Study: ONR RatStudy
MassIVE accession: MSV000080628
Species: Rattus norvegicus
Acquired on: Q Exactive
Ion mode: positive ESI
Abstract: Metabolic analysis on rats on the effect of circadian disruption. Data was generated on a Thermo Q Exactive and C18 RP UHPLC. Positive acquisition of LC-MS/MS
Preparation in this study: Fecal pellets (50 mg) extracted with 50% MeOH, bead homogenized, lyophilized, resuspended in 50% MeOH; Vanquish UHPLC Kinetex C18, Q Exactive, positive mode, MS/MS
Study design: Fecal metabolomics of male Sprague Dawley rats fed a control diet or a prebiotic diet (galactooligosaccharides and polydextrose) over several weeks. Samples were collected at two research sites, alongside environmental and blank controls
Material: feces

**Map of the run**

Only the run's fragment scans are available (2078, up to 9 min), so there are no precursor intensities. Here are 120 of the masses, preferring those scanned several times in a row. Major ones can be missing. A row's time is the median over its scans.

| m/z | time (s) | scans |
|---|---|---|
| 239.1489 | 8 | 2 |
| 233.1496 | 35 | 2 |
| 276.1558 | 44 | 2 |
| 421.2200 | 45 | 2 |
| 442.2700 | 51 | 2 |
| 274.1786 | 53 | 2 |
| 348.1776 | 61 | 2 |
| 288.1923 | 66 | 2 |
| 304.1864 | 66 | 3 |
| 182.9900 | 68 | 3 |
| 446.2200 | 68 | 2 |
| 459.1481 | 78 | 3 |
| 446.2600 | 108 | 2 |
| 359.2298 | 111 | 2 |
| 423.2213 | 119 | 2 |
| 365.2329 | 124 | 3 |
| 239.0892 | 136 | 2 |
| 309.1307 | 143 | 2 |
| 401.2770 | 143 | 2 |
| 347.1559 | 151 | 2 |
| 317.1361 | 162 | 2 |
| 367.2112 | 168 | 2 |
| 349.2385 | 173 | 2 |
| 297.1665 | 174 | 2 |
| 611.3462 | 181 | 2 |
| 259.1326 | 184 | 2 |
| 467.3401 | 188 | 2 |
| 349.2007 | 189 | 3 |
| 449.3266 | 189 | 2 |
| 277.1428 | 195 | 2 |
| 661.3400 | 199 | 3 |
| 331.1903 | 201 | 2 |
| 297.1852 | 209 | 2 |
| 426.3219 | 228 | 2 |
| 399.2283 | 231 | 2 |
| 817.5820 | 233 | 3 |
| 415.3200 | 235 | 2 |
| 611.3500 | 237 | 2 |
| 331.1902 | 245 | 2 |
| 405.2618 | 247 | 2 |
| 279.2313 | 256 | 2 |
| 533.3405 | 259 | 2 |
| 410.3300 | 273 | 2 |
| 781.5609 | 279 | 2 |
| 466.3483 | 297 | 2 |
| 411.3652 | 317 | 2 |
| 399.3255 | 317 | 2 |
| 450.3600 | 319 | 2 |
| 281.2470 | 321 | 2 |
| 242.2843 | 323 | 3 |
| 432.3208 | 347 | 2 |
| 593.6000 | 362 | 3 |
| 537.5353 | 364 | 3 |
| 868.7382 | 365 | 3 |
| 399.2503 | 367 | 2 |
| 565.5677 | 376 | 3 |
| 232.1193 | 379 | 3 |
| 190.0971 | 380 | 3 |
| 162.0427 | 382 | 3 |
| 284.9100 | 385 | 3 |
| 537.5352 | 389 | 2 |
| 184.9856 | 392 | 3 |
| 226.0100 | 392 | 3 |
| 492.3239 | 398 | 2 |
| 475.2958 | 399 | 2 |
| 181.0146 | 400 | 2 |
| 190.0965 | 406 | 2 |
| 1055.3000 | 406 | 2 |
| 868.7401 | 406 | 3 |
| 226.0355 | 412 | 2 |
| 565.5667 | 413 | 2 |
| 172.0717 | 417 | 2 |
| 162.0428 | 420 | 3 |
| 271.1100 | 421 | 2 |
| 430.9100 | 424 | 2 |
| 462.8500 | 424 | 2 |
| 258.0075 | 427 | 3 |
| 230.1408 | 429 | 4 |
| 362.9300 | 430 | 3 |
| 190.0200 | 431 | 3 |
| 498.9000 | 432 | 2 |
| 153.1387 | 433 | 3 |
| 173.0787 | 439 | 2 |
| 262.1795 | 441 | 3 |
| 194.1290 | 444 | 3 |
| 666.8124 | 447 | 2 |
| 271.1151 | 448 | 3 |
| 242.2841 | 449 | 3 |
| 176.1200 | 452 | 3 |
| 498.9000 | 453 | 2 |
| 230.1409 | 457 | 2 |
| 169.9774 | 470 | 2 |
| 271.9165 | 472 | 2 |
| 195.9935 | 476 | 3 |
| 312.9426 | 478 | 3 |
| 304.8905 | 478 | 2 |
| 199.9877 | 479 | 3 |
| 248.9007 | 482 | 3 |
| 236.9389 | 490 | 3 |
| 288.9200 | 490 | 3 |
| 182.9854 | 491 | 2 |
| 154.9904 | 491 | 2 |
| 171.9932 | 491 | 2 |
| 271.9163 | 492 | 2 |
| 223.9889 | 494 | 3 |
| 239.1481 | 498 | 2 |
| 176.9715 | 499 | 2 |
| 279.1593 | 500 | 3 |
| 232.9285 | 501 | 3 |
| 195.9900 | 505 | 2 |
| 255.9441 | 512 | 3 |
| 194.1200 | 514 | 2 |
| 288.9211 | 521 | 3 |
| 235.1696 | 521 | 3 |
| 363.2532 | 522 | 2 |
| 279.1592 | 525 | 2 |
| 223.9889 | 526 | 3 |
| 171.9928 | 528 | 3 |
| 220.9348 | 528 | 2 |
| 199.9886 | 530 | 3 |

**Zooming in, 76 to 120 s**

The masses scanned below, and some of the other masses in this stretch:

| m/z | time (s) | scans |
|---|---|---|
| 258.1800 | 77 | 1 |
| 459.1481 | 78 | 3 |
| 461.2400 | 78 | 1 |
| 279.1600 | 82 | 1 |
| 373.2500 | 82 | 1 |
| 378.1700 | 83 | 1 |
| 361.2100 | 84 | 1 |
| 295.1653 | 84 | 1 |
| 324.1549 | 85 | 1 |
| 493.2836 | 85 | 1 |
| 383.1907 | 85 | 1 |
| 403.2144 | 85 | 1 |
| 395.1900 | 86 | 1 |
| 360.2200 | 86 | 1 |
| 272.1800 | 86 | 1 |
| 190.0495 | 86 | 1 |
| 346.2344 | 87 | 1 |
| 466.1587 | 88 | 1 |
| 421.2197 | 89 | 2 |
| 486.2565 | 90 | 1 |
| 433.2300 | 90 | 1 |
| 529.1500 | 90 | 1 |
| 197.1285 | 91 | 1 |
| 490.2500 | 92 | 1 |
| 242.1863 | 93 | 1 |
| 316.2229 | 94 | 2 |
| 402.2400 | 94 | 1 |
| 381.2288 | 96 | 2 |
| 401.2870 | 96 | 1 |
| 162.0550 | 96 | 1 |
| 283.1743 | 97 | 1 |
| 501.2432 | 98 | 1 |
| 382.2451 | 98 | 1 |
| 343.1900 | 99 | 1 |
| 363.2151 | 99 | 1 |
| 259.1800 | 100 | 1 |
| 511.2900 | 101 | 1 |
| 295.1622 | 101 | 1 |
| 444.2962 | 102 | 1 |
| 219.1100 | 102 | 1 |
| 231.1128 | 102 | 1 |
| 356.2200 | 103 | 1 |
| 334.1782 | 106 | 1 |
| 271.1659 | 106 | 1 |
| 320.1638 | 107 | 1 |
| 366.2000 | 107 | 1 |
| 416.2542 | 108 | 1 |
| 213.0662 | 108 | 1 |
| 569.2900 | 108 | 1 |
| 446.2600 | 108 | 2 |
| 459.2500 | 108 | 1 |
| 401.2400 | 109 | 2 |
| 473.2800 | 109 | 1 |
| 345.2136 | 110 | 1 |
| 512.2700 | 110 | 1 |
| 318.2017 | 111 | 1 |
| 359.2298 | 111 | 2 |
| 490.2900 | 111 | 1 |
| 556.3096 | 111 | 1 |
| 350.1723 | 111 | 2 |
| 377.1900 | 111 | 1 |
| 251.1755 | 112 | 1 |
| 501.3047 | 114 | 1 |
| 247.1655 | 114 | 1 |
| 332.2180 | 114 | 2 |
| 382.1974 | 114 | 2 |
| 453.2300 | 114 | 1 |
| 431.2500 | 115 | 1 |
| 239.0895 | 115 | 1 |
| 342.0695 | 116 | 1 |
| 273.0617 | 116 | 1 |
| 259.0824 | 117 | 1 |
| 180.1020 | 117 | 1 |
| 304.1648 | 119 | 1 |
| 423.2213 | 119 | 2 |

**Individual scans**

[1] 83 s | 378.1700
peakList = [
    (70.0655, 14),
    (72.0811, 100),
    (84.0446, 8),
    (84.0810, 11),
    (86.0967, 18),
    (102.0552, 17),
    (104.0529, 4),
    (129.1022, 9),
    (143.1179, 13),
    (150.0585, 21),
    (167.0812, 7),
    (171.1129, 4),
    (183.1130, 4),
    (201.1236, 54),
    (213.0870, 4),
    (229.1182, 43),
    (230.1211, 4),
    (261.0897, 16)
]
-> C15H28N3O6S+; most likely C15H27N3O6S as [M+H]+. No structure assigned.
Chance of each structure for C15H27N3O6S [M+H]+: Val-Glu-Met, CSCCC(NC(=O)C(CCC(=O)O)NC(=O)C(N)C(C)C)C(=O)O (50%); not listed (50%)
Peaks: 261.0897 C10H17N2O4S+ loss of C5H11NO2; 229.1182 C10H17N2O4+ loss of C5H11NO2S; 201.1236 C9H17N2O3+ loss of C6H11NO3S; 183.1130 C9H15N2O2+ loss of C6H13NO4S; 171.1129 C8H15N2O2+; 167.0812 C8H11N2O2+; 150.0585 C5H12NO2S+; 143.1179 C7H15N2O+; 129.1022 C6H13N2O+; 102.0552 C4H8NO2+; 86.0967 C5H12N+; 84.0810 C5H10N+; 84.0446 C4H6NO+; 72.0811 C4H10N+; 70.0655 C4H8N+

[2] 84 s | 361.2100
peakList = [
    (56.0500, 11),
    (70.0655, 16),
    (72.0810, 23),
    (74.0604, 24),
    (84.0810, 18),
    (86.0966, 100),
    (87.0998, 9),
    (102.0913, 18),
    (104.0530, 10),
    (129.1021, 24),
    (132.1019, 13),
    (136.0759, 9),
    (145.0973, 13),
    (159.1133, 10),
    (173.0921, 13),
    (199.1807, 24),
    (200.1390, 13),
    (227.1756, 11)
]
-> Best ion formula, uncertain: C15H29N4O6+. This ion alone may not settle the call.
Peaks: 227.1756 C12H23N2O2+ loss of C3H6N2O4; 200.1390 C9H18N3O2+ loss of C6H11NO4; 199.1807 C11H23N2O+ loss of C4H6N2O5; 173.0921 C7H13N2O3+ loss of C8H16N2O3; 159.1133 C7H15N2O2+; 145.0973 C6H13N2O2+; 136.0759 C8H10NO+; 132.1019 C6H14NO2+; 129.1021 C6H13N2O+; 102.0913 C5H12NO+; 86.0966 C5H12N+; 84.0810 C5H10N+; 74.0604 C3H8NO+; 72.0810 C4H10N+; 70.0655 C4H8N+; 56.0500 C3H6N+

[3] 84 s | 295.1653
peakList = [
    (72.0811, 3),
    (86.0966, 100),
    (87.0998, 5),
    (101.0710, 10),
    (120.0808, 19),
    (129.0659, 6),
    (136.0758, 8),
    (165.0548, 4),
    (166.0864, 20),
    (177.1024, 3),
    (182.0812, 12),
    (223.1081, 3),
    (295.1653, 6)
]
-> Tentatively H-Leu-Tyr-OH, CC(C)CC(N)C(=O)NC(Cc1ccc(O)cc1)C(=O)O or a related isomer (C15H22N2O4, [M+H]+).
Peaks: 295.1653 precursor; 182.0812 C9H12NO3+ loss of C6H11NO; 166.0864 C9H12NO2+ loss of C6H11NO2; 165.0548 C9H9O3+ loss of C6H14N2O; 136.0758 C8H10NO+ loss of C7H13NO3; 129.0659 C5H9N2O2+ loss of C10H14O2; 120.0808 C8H10N+ loss of C7H13NO4; 101.0710 C4H9N2O+ loss of C11H14O3; 86.0966 C5H12N+

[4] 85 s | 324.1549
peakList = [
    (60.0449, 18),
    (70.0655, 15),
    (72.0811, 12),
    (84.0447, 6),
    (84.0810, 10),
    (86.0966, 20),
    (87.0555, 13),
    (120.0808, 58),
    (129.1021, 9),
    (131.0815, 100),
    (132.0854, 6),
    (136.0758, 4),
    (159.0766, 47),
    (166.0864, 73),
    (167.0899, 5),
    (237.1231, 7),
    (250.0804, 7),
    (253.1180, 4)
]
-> [M+H]+ of C15H21N3O5; probably Ala-Ser-Phe, CC(N)C(=O)NC(CO)C(=O)NC(Cc1ccccc1)C(=O)O or a near isomer.
Peaks: 237.1231 C12H17N2O3+ loss of C3H5NO2; 166.0864 C9H12NO2+ loss of C6H10N2O3; 159.0766 C6H11N2O3+ loss of C9H11NO2; 136.0758 C8H10NO+ loss of C7H12N2O4; 131.0815 C5H11N2O2+ loss of C10H11NO3; 129.1021 C6H13N2O+ loss of C9H9NO4; 120.0808 C8H10N+; 87.0555 C3H7N2O+; 86.0966 C5H12N+; 84.0810 C5H10N+; 84.0447 C4H6NO+; 72.0811 C4H10N+; 70.0655 C4H8N+; 60.0449 C2H6NO+

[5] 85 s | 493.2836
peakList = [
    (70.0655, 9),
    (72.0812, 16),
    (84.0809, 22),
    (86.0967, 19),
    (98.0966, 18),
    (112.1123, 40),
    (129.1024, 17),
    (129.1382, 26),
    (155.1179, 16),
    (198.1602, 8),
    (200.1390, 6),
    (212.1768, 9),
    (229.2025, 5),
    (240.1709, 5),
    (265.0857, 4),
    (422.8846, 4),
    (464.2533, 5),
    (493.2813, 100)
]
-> Tentatively O=C1C2c3cc(ccc3OC2c2ccc(O)cc2)C2CC(O)=NCCCN1CCCCNCCCN2 or a related isomer (C28H36N4O4, [M+H]+). Class: 2-arylbenzofuran flavonoids.
Chance of each structure for C28H36N4O4 [M+H]+: O=C1C2c3cc(ccc3OC2c2ccc(O)cc2)C2CC(O)=NCCCN1CCCCNCCCN2 (36%); O=C1CC2NCCCNCCCCN(CCCN1)C(=O)C1c3c(cccc32)OC1c1ccc(O)cc1 (12%); O=C1CC2NCCCNCCCCN(CCCN1)C(=O)C=Cc1ccc(O)c(c1)Oc1ccc2cc1 (9%); O=C1CC2NCCCCNCCCN(CCCN1)C(=O)C1c3cc2ccc3OC1c1ccc(O)cc1 (6%); not listed (37%)
Peaks: 493.2813 precursor; 464.2533 C27H34N3O4+ loss of CH3N; 265.0857 C17H13O3+; 240.1709 C12H22N3O2+; 229.2025 C11H25N4O+; 212.1768 C11H22N3O+; 200.1390 C9H18N3O2+; 198.1602 C10H20N3O+; 155.1179 C8H15N2O+; 129.1382 C7H17N2+; 129.1024 C6H13N2O+; 112.1123 C7H14N+; 98.0966 C6H12N+; 86.0967 C5H12N+; 84.0809 C5H10N+; 72.0812 C4H10N+; 70.0655 C4H8N+

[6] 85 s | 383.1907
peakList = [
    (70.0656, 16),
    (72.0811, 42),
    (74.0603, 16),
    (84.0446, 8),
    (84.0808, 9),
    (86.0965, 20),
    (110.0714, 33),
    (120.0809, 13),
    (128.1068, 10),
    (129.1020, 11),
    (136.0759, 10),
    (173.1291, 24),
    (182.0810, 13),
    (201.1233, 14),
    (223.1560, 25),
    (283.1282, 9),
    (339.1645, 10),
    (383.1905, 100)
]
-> Best ion formula, uncertain: C15H28N4NaO6+. This ion alone may not settle the call.
Peaks: 383.1905 precursor; 223.1560 C11H19N4O+ loss of C4H9NaO5; 201.1233 C9H17N2O3+ loss of C6H11N2NaO3; 182.0810 C9H12NO3+; 136.0759 C8H10NO+; 129.1020 C6H13N2O+; 128.1068 C7H14NO+; 120.0809 C8H10N+; 110.0714 C5H8N3+; 86.0965 C5H12N+; 84.0808 C5H10N+; 84.0446 C4H6NO+; 74.0603 C3H8NO+; 72.0811 C4H10N+; 70.0656 C4H8N+

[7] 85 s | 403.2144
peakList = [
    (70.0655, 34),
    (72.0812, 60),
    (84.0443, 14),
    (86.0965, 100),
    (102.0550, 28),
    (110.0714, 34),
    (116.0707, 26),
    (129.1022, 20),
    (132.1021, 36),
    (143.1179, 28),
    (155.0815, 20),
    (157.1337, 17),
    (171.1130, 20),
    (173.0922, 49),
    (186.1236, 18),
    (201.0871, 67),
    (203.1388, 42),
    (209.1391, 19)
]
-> By mass alone: 116.0707 C5H10NO2+, 102.0550 C4H8NO2+, 86.0965 C5H12N+, 84.0443 C4H6NO+, 72.0812 C4H10N+, 70.0655 C4H8N+. Possible markers: 86.0965 (leucine or isoleucine immonium), 70.0655 (proline immonium).

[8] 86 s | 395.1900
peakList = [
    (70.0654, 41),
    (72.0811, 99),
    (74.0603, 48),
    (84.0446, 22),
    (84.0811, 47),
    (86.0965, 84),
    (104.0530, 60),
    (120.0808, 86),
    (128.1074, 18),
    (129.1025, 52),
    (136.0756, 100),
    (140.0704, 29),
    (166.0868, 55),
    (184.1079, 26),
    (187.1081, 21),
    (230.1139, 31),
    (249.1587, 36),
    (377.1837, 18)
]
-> By mass alone: 120.0808 C8H10N+, 86.0965 C5H12N+, 84.0811 C5H10N+, 84.0446 C4H6NO+, 74.0603 C3H8NO+, 72.0811 C4H10N+, 70.0654 C4H8N+. Possible markers: 120.0808 (phenylalanine immonium), 86.0965 (leucine or isoleucine immonium), 84.0811 (lysine or pipecolate immonium).

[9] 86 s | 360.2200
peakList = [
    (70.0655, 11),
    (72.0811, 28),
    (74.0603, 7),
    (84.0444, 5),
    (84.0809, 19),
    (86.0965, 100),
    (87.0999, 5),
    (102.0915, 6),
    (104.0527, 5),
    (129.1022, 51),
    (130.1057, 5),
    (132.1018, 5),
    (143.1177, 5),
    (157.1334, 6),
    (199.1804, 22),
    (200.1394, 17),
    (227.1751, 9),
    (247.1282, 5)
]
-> By mass alone: 86.0965 C5H12N+, 84.0809 C5H10N+, 84.0444 C4H6NO+, 74.0603 C3H8NO+, 72.0811 C4H10N+, 70.0655 C4H8N+. Possible markers: 86.0965 (leucine or isoleucine immonium), 84.0809 (lysine or pipecolate immonium).

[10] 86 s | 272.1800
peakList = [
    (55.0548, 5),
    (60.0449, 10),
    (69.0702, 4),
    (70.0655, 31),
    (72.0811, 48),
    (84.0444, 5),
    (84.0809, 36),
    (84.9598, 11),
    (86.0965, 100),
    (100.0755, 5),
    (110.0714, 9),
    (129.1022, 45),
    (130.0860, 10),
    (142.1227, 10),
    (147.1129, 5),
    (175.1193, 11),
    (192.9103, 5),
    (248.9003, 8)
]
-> By mass alone: 86.0965 C5H12N+, 84.0809 C5H10N+, 84.0444 C4H6NO+, 72.0811 C4H10N+, 70.0655 C4H8N+, 60.0449 C2H6NO+, 55.0548 C4H7+. Possible markers: 86.0965 (leucine or isoleucine immonium), 84.0809 (lysine or pipecolate immonium), 70.0655 (proline immonium).

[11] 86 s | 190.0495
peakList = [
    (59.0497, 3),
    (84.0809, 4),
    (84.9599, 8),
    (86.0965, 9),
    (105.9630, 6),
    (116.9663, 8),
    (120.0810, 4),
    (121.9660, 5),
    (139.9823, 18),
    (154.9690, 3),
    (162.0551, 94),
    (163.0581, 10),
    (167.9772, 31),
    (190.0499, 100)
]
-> [M+H]+ of C10H7NO3, probably Kynurenic acid, O=C(O)c1cc(=O)c2ccccc2[nH]1.
Chance of each structure for C10H7NO3 [M+H]+: Kynurenic acid, O=C(O)c1cc(=O)c2ccccc2[nH]1 (74%); not listed (26%)
Peaks: 190.0499 precursor; 162.0551 C9H8NO2+ loss of CO

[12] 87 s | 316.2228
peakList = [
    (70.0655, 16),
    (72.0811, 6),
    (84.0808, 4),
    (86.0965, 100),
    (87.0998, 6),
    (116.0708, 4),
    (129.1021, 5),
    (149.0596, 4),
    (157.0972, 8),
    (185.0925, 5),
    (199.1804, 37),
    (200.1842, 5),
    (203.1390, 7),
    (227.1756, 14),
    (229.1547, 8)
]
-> C15H30N3O4+; most likely C15H29N3O4 as [M+H]+. No structure assigned. This scan alone may not settle the call.
Peaks: 229.1547 C11H21N2O3+ loss of C4H9NO; 227.1756 C12H23N2O2+ loss of C3H7NO2; 203.1390 C9H19N2O3+ loss of C6H11NO; 199.1804 C11H23N2O+ loss of C4H7NO3; 185.0925 C8H13N2O3+ loss of C7H17NO; 157.0972 C7H13N2O2+ loss of C8H17NO2; 129.1021 C6H13N2O+ loss of C9H17NO3; 86.0965 C5H12N+; 84.0808 C5H10N+; 72.0811 C4H10N+; 70.0655 C4H8N+

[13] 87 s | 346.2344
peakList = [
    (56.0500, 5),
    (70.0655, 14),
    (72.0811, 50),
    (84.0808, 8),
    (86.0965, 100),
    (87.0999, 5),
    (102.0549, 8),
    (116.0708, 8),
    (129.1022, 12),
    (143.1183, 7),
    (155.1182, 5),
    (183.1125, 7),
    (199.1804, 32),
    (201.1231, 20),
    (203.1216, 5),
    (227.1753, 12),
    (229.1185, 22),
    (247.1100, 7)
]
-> Tentatively Leu-Thr-Ile, CCC(C)C(NC(=O)C(NC(=O)C(N)CC(C)C)C(C)O)C(=O)O or a related isomer (C16H31N3O5, [M+H]+). Class: Polypeptides.
Peaks: 229.1185 C10H17N2O4+ loss of C6H15NO; 227.1753 C12H23N2O2+ loss of C4H9NO3; 201.1231 C9H17N2O3+ loss of C7H15NO2; 199.1804 C11H23N2O+ loss of C5H9NO4; 183.1125 C9H15N2O2+ loss of C7H17NO3; 155.1182 C8H15N2O+ loss of C8H17NO4; 143.1183 C7H15N2O+; 129.1022 C6H13N2O+; 116.0708 C5H10NO2+; 102.0549 C4H8NO2+; 86.0965 C5H12N+; 84.0808 C5H10N+; 72.0811 C4H10N+; 70.0655 C4H8N+; 56.0500 C3H6N+

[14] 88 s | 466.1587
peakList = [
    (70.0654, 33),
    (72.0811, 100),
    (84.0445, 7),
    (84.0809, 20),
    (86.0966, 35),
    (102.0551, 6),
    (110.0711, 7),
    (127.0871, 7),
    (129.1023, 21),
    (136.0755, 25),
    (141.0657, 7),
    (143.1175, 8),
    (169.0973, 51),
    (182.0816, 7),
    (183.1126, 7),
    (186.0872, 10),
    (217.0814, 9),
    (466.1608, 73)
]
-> By mass alone: 141.0657 C6H9N2O2+, 127.0871 C6H11N2O+, 102.0551 C4H8NO2+, 86.0966 C5H12N+, 84.0809 C5H10N+, 84.0445 C4H6NO+, 72.0811 C4H10N+, 70.0654 C4H8N+. Possible markers: 86.0966 (leucine or isoleucine immonium), 84.0809 (lysine or pipecolate immonium), 70.0654 (proline immonium). Ranked ion formulas (unconfirmed): C17H29N3O10P+, score 0.17.

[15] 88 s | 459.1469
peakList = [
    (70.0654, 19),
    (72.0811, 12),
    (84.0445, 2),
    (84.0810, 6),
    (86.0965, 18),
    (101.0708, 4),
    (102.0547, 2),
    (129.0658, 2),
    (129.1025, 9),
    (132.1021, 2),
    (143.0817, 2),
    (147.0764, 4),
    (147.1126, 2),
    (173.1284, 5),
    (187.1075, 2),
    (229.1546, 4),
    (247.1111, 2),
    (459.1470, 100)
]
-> By mass alone: 147.1126 C6H15N2O2+, 147.0764 C5H11N2O3+, 129.0658 C5H9N2O2+, 102.0547 C4H8NO2+, 101.0708 C4H9N2O+, 86.0965 C5H12N+, 84.0810 C5H10N+, 84.0445 C4H6NO+, 72.0811 C4H10N+, 70.0654 C4H8N+. Possible markers: 86.0965 (leucine or isoleucine immonium), 84.0810 (lysine or pipecolate immonium), 70.0654 (proline immonium). Ranked ion formulas (unconfirmed): C16H23N6O10+, score 0.25.

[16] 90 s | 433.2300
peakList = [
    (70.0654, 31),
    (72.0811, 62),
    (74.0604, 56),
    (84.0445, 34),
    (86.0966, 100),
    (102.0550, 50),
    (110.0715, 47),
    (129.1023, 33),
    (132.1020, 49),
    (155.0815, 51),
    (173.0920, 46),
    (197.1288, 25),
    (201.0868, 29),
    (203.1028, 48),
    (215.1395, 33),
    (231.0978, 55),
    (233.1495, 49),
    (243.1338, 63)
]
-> C18H33N4O8+; most likely C18H32N4O8 as [M+H]+. No structure assigned.
Peaks: 243.1338 C11H19N2O4+ loss of C7H14N2O4; 233.1495 C10H21N2O4+; 231.0978 C9H15N2O5+; 215.1395 C10H19N2O3+; 203.1028 C8H15N2O4+; 201.0868 C8H13N2O4+; 197.1288 C10H17N2O2+; 173.0920 C7H13N2O3+; 155.0815 C7H11N2O2+; 132.1020 C6H14NO2+; 129.1023 C6H13N2O+; 110.0715 C5H8N3+; 102.0550 C4H8NO2+; 86.0966 C5H12N+; 84.0445 C4H6NO+; 74.0604 C3H8NO+; 72.0811 C4H10N+; 70.0654 C4H8N+

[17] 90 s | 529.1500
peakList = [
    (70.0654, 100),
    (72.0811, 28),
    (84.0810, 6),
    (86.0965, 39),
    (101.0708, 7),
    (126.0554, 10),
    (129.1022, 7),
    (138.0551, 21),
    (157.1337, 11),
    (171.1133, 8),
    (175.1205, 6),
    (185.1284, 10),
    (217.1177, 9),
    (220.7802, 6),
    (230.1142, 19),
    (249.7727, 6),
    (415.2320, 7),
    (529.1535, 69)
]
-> C24H29N6O2S3+; most likely C24H28N6O2S3 as [M+H]+. No structure assigned. This scan alone may not settle the call.
Chance of each structure for C24H28N6O2S3 [M+H]+: CN1CCN(c2ccc(S(=O)(=O)c3ccc(N4CCN(C)CC4)c(N=C=S)c3)cc2N=C=S)CC1 (34%); not listed (66%)
Peaks: 529.1535 precursor; 185.1284 C9H17N2O2+; 171.1133 C8H15N2O2+; 157.1337 C8H17N2O+; 138.0551 C7H8NO2+; 129.1022 C6H13N2O+; 126.0554 C6H8NO2+; 101.0708 C4H9N2O+; 86.0965 C5H12N+; 84.0810 C5H10N+; 72.0811 C4H10N+; 70.0654 C4H8N+

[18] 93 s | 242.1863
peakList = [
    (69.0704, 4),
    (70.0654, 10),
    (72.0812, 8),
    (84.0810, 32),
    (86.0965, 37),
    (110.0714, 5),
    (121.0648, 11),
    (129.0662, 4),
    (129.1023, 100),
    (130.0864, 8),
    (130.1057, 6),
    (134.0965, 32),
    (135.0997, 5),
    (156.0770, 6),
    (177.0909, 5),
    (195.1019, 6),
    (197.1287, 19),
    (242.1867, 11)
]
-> Ion formula C12H24N3O2+; adduct and structure open. Class: Carboxylic acids and derivatives.
Chance of each structure: isoleucyl-lysine, CCC(C)C(N)C(=O)NC(CCCCN)C(=O)O as [M+H-H2O]+ (9%); 3-(4-aminobutyl)-6-(2-methylpropyl)piperazine-2,5-dione, CC(C)CC1NC(=O)C(CCCCN)NC1=O as [M+H]+ (8%); not listed (83%)
Peaks: 242.1867 precursor; 197.1287 C10H17N2O2+ loss of C2H7N; 156.0770 C6H10N3O2+ loss of C6H14; 134.0965 C9H12N+; 130.0864 C6H12NO2+ loss of C6H12N2; 129.1023 C6H13N2O+ loss of C6H11NO; 121.0648 C8H9O+; 110.0714 C5H8N3+ loss of C7H16O2; 86.0965 C5H12N+ loss of C7H12N2O2; 84.0810 C5H10N+ loss of C7H14N2O2; 72.0812 C4H10N+ loss of C8H14N2O2; 70.0654 C4H8N+ loss of C8H16N2O2; 69.0704 C5H9+ loss of C7H15N3O2

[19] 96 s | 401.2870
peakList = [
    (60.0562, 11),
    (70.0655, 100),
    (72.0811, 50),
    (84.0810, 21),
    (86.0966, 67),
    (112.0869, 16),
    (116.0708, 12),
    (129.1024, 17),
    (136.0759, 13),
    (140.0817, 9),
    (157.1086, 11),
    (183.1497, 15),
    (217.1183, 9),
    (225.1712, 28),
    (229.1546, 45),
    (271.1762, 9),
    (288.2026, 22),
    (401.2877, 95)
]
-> C18H37N6O4+; most likely C18H36N6O4 as [M+H]+. No structure assigned.
Chance of each structure for C18H36N6O4 [M+H]+: Arg-Ile-Ile, CCC(C)C(NC(=O)C(NC(=O)C(N)CCCN=C(N)N)C(C)CC)C(=O)O (8%); Arg-Ile-Leu, CCC(C)C(NC(=O)C(N)CCCN=C(N)N)C(=O)NC(CC(C)C)C(=O)O (4%); Arg-Leu-Ile, CCC(C)C(NC(=O)C(CC(C)C)NC(=O)C(N)CCCN=C(N)N)C(=O)O (4%); not listed (84%)
Peaks: 401.2877 precursor; 288.2026 C12H26N5O3+ loss of C6H11NO; 271.1762 C12H23N4O3+ loss of C6H14N2O; 229.1546 C11H21N2O3+ loss of C7H16N4O; 225.1712 C11H21N4O+ loss of C7H16N2O3; 183.1497 C10H19N2O+; 157.1086 C6H13N4O+; 140.0817 C6H10N3O+; 136.0759 C8H10NO+; 129.1024 C6H13N2O+; 116.0708 C5H10NO2+; 112.0869 C5H10N3+; 86.0966 C5H12N+; 84.0810 C5H10N+; 72.0811 C4H10N+; 70.0655 C4H8N+

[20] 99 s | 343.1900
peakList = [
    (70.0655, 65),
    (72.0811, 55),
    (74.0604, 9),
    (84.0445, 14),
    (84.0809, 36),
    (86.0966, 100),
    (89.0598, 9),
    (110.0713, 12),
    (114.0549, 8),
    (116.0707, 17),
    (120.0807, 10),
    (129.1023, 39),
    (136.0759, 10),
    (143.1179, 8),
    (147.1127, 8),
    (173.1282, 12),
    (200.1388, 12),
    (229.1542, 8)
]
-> By mass alone: 147.1127 C6H15N2O2+, 120.0807 C8H10N+, 116.0707 C5H10NO2+, 114.0549 C5H8NO2+, 89.0598 C4H9O2+, 86.0966 C5H12N+, 84.0809 C5H10N+, 84.0445 C4H6NO+, 74.0604 C3H8NO+, 72.0811 C4H10N+, 70.0655 C4H8N+. Possible markers: 86.0966 (leucine or isoleucine immonium), 84.0809 (lysine or pipecolate immonium), 70.0655 (proline immonium).

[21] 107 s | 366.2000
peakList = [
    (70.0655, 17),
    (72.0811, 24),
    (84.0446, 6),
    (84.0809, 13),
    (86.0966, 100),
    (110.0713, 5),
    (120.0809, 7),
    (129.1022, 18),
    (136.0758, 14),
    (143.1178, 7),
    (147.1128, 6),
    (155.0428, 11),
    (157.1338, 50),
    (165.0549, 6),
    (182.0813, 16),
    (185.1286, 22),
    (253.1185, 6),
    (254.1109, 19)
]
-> C18H28N3O5+; most likely C18H27N3O5 as [M+H]+. No structure assigned.
Chance of each structure for C18H27N3O5 [M+H]+: Ile-Ala-Tyr, CCC(C)C(N)C(=O)NC(C)C(=O)NC(Cc1ccc(O)cc1)C(=O)O (17%); Ala-Ile-Tyr, CCC(C)C(NC(=O)C(C)N)C(=O)NC(Cc1ccc(O)cc1)C(=O)O (10%); Leu-Ala-Tyr, CC(C)CC(N)C(=O)NC(C)C(=O)NC(Cc1ccc(O)cc1)C(=O)O (6%); not listed (67%)
Peaks: 253.1185 C12H17N2O4+ loss of C6H11NO; 185.1286 C9H17N2O2+ loss of C9H11NO3; 182.0813 C9H12NO3+ loss of C9H16N2O2; 165.0549 C9H9O3+; 157.1338 C8H17N2O+; 147.1128 C6H15N2O2+; 143.1178 C7H15N2O+; 136.0758 C8H10NO+; 129.1022 C6H13N2O+; 120.0809 C8H10N+; 110.0713 C5H8N3+; 86.0966 C5H12N+; 84.0809 C5H10N+; 84.0446 C4H6NO+; 72.0811 C4H10N+; 70.0655 C4H8N+

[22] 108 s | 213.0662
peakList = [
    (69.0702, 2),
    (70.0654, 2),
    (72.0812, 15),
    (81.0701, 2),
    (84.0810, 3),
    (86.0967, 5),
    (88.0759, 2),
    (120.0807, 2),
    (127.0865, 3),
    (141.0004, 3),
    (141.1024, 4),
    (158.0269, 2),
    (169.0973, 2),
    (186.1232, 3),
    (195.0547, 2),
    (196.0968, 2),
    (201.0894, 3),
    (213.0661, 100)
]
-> Best ion formula, uncertain: C12H9N2O2+. The call may need more than this one scan.

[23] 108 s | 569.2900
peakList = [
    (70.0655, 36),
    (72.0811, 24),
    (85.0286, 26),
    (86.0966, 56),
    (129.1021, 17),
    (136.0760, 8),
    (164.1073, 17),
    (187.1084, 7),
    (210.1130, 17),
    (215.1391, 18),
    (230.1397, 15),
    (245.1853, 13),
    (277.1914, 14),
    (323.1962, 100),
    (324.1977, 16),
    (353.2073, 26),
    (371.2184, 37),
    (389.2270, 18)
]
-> Best ion formula, uncertain: C23H42N6NaO9+. This ion alone may not settle the call.
Peaks: 389.2270 C17H30N6NaO3+ loss of C6H12O6; 245.1853 C12H25N2O3+; 215.1391 C10H19N2O3+; 210.1130 C11H16NO3+; 164.1073 C10H14NO+; 136.0760 C8H10NO+; 129.1021 C6H13N2O+; 86.0966 C5H12N+; 85.0286 C4H5O2+; 72.0811 C4H10N+; 70.0655 C4H8N+

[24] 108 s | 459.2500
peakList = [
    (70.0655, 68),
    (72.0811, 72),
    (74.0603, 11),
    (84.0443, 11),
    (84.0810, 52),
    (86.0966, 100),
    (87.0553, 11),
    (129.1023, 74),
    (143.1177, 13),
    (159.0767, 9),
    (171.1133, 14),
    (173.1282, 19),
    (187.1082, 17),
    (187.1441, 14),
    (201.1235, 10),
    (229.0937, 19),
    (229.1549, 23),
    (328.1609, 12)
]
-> By mass alone: 87.0553 C3H7N2O+, 86.0966 C5H12N+, 84.0810 C5H10N+, 84.0443 C4H6NO+, 74.0603 C3H8NO+, 72.0811 C4H10N+, 70.0655 C4H8N+. Possible markers: 84.0810 (lysine or pipecolate immonium), 70.0655 (proline immonium). Ranked ion formulas (unconfirmed): C25H35N2O6+, score 0.17.

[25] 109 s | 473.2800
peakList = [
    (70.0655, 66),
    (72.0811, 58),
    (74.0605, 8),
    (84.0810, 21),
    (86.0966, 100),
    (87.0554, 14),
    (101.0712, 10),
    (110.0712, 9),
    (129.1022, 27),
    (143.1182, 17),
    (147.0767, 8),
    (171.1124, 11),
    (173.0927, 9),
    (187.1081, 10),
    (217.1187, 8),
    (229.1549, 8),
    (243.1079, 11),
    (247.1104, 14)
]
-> By mass alone: 101.0712 C4H9N2O+, 87.0554 C3H7N2O+, 86.0966 C5H12N+, 84.0810 C5H10N+, 74.0605 C3H8NO+, 72.0811 C4H10N+, 70.0655 C4H8N+. Possible markers: 86.0966 (leucine or isoleucine immonium), 84.0810 (lysine or pipecolate immonium), 70.0655 (proline immonium).

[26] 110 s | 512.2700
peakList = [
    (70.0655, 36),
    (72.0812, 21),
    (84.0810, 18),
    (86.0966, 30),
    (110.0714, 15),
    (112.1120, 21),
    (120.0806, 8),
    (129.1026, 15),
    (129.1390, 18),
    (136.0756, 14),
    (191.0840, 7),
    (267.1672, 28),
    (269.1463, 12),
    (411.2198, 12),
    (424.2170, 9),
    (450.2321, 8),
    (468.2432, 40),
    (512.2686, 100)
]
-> By mass alone: 129.1390 C7H17N2+, 120.0806 C8H10N+, 112.1120 C7H14N+, 86.0966 C5H12N+, 84.0810 C5H10N+, 72.0812 C4H10N+, 70.0655 C4H8N+. Possible markers: 120.0806 (phenylalanine immonium), 86.0966 (leucine or isoleucine immonium), 84.0810 (lysine or pipecolate immonium).

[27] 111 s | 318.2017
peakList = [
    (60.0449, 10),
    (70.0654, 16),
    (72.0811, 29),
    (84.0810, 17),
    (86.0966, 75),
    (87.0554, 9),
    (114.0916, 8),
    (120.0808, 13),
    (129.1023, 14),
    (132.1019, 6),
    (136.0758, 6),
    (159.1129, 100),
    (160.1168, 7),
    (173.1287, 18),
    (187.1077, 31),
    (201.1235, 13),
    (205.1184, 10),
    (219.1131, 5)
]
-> C14H28N3O5+; most likely C14H27N3O5 as [M+H]+. No structure assigned. Class: Carboxylic acids and derivatives.
Chance of each structure for C14H27N3O5 [M+H]+: Ser-Val-Ile, CCC(C)C(NC(=O)C(NC(=O)C(N)CO)C(C)C)C(=O)O (20%); Ser-Val-Leu, CC(C)CC(NC(=O)C(NC(=O)C(N)CO)C(C)C)C(=O)O (15%); Ser-Leu-Val, CC(C)CC(NC(=O)C(N)CO)C(=O)NC(C(=O)O)C(C)C (7%); not listed (58%)
Peaks: 219.1131 C12H15N2O2+; 205.1184 C8H17N2O4+ loss of C6H11NO; 201.1235 C9H17N2O3+ loss of C5H11NO2; 187.1077 C8H15N2O3+ loss of C6H13NO2; 173.1287 C8H17N2O2+ loss of C6H11NO3; 159.1129 C7H15N2O2+ loss of C7H13NO3; 136.0758 C8H10NO+; 132.1019 C6H14NO2+ loss of C8H14N2O3; 129.1023 C6H13N2O+ loss of C8H15NO4; 120.0808 C8H10N+; 114.0916 C6H12NO+; 87.0554 C3H7N2O+; 86.0966 C5H12N+; 84.0810 C5H10N+; 72.0811 C4H10N+; 70.0654 C4H8N+; 60.0449 C2H6NO+

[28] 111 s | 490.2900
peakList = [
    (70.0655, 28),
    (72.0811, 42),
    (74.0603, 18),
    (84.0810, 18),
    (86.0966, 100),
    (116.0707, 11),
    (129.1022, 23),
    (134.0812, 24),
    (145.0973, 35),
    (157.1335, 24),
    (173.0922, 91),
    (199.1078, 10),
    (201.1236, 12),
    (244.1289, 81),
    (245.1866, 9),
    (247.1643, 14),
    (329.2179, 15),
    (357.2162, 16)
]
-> Best ion formula, uncertain: C21H40N5O8+. This ion alone may not settle the call.
Peaks: 329.2179 C15H29N4O4+ loss of C6H11NO4; 245.1866 C12H25N2O3+; 244.1289 C10H18N3O4+; 201.1236 C9H17N2O3+; 199.1078 C9H15N2O3+; 173.0922 C7H13N2O3+; 157.1335 C8H17N2O+; 145.0973 C6H13N2O2+; 134.0812 C5H12NO3+; 129.1022 C6H13N2O+; 116.0707 C5H10NO2+; 86.0966 C5H12N+; 84.0810 C5H10N+; 74.0603 C3H8NO+; 72.0811 C4H10N+; 70.0655 C4H8N+

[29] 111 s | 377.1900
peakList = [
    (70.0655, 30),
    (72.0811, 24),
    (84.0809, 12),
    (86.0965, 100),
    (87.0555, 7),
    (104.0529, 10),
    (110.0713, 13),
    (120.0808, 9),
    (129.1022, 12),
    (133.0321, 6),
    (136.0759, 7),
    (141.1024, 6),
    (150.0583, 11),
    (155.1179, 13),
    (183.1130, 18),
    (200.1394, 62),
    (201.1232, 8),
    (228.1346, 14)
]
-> By mass alone: 120.0808 C8H10N+, 87.0555 C3H7N2O+, 86.0965 C5H12N+, 84.0809 C5H10N+, 72.0811 C4H10N+, 70.0655 C4H8N+. Possible markers: 86.0965 (leucine or isoleucine immonium), 70.0655 (proline immonium).

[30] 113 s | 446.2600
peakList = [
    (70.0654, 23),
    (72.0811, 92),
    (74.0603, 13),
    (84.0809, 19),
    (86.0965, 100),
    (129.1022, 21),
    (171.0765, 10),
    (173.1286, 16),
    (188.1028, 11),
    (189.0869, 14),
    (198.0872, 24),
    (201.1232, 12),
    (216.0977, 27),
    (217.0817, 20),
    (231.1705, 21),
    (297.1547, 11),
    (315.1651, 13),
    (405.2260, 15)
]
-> Best ion formula, uncertain: C19H36N5O7+.
Peaks: 315.1651 C13H23N4O5+ loss of C6H13NO2; 297.1547 C13H21N4O4+ loss of C6H15NO3; 231.1705 C11H23N2O3+; 217.0817 C8H13N2O5+; 216.0977 C8H14N3O4+; 201.1232 C9H17N2O3+; 198.0872 C8H12N3O3+; 189.0869 C7H13N2O4+; 188.1028 C7H14N3O3+; 173.1286 C8H17N2O2+; 171.0765 C7H11N2O3+; 129.1022 C6H13N2O+; 86.0965 C5H12N+; 84.0809 C5H10N+; 74.0603 C3H8NO+; 72.0811 C4H10N+; 70.0654 C4H8N+

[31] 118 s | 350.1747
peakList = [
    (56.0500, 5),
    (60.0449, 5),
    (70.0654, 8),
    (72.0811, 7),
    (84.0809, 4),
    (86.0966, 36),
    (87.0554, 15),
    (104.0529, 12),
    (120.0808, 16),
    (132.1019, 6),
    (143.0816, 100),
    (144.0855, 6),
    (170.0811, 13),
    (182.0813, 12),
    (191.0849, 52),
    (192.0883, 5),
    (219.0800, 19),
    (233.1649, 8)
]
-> C14H28N3O5S+; most likely C14H27N3O5S as [M+H]+. No structure assigned.
Chance of each structure for C14H27N3O5S [M+H]+: Ser-Met-Leu, CSCCC(NC(=O)C(N)CO)C(=O)NC(CC(C)C)C(=O)O (20%); Ser-Met-Ile, CCC(C)C(NC(=O)C(CCSC)NC(=O)C(N)CO)C(=O)O (10%); not listed (70%)
Peaks: 219.0800 C8H15N2O3S+ loss of C6H13NO2; 191.0849 C7H15N2O2S+ loss of C7H13NO3; 182.0813 C9H12NO3+; 170.0811 C8H12NO3+ loss of C6H16N2O2S; 143.0816 C6H11N2O2+; 132.1019 C6H14NO2+; 120.0808 C8H10N+; 104.0529 C4H10NS+; 87.0554 C3H7N2O+; 86.0966 C5H12N+; 84.0809 C5H10N+; 72.0811 C4H10N+; 70.0654 C4H8N+; 60.0449 C2H6NO+; 56.0500 C3H6N+

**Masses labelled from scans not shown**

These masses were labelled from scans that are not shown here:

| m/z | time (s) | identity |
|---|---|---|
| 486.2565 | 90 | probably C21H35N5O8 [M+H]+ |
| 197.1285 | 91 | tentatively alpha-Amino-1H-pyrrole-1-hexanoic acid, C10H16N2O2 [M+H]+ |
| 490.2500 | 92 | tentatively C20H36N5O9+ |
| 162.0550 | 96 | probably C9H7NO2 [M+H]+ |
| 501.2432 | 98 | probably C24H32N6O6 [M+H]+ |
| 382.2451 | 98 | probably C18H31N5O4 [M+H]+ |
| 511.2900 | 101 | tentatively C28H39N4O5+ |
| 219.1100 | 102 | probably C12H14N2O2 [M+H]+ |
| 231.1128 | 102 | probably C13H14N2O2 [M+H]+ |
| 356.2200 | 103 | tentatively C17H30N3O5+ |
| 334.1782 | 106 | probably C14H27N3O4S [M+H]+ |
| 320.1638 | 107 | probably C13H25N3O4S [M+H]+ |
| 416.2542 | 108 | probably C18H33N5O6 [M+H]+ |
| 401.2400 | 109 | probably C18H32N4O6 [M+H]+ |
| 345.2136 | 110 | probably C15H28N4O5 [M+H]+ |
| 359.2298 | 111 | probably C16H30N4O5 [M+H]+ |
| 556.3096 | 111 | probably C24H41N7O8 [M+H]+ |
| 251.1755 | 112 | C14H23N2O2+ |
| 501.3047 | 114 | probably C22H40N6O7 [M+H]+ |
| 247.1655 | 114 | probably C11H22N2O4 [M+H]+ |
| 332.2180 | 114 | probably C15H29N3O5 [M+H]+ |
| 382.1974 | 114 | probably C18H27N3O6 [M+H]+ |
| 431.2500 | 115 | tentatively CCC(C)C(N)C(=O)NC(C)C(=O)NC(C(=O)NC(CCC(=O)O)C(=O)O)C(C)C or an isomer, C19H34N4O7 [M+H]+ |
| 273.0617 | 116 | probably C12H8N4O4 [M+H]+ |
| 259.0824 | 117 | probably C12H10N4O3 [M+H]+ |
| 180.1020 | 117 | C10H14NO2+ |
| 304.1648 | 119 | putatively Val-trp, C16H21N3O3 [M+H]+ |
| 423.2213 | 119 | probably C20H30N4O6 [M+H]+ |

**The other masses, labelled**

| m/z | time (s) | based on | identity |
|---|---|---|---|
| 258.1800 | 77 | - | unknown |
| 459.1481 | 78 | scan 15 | unknown |
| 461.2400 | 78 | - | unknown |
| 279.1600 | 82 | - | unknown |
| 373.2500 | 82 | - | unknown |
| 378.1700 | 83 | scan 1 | probably C15H27N3O6S [M+H]+ |
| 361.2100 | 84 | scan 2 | tentatively C15H29N4O6+ |
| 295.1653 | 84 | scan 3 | tentatively H-Leu-Tyr-OH or an isomer, C15H22N2O4 [M+H]+ |
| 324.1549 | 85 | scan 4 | likely Ala-Ser-Phe or an isomer, C15H21N3O5 [M+H]+ |
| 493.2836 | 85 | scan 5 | tentatively O=C1C2c3cc(ccc3OC2c2ccc(O)cc2)C2CC(O)=NCCCN1CCCCNCCCN2 or an isomer, C28H36N4O4 [M+H]+ |
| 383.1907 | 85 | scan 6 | tentatively C15H28N4NaO6+ |
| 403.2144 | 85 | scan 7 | unknown |
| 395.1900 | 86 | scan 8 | unknown |
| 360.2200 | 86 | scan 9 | unknown |
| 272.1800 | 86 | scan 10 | unknown |
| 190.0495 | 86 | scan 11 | likely Kynurenic acid, C10H7NO3 [M+H]+ |
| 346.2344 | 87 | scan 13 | tentatively Leu-Thr-Ile or an isomer, C16H31N3O5 [M+H]+ |
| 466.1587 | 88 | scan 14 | unknown |
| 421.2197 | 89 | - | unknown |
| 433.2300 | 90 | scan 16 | probably C18H32N4O8 [M+H]+ |
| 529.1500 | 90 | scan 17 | probably C24H28N6O2S3 [M+H]+ |
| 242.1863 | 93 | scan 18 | C12H24N3O2+ |
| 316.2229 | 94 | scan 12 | probably C15H29N3O4 [M+H]+ |
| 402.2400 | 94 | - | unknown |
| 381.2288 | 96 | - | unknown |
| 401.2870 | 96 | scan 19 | probably C18H36N6O4 [M+H]+ |
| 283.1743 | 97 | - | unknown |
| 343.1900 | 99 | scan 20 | unknown |
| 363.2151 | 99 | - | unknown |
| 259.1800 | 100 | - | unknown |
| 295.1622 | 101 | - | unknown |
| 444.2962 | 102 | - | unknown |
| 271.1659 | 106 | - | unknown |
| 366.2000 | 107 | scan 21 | probably C18H27N3O5 [M+H]+ |
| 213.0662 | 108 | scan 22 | tentatively C12H9N2O2+ |
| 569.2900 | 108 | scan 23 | tentatively C23H42N6NaO9+ |
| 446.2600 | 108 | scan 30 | tentatively C19H36N5O7+ |
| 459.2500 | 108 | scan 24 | unknown |
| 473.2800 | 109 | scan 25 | unknown |
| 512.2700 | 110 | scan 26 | unknown |
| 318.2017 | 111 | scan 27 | probably C14H27N3O5 [M+H]+ |
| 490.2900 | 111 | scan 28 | tentatively C21H40N5O8+ |
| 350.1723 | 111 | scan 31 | probably C14H27N3O5S [M+H]+ |
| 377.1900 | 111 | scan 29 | unknown |
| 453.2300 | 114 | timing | probably [M+Na]+ of the molecule that gives 431.2500 (C19H34N4O7) |
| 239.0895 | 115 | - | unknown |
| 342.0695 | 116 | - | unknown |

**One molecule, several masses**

- At 115 s, 2 masses probably come from one molecule, tentatively CCC(C)C(N)C(=O)NC(C)C(=O)NC(C(=O)NC(CCC(=O)O)C(=O)O)C(C)C or an isomer (C19H34N4O7): 431.2500 [M+H]+ and 453.2300 [M+Na]+.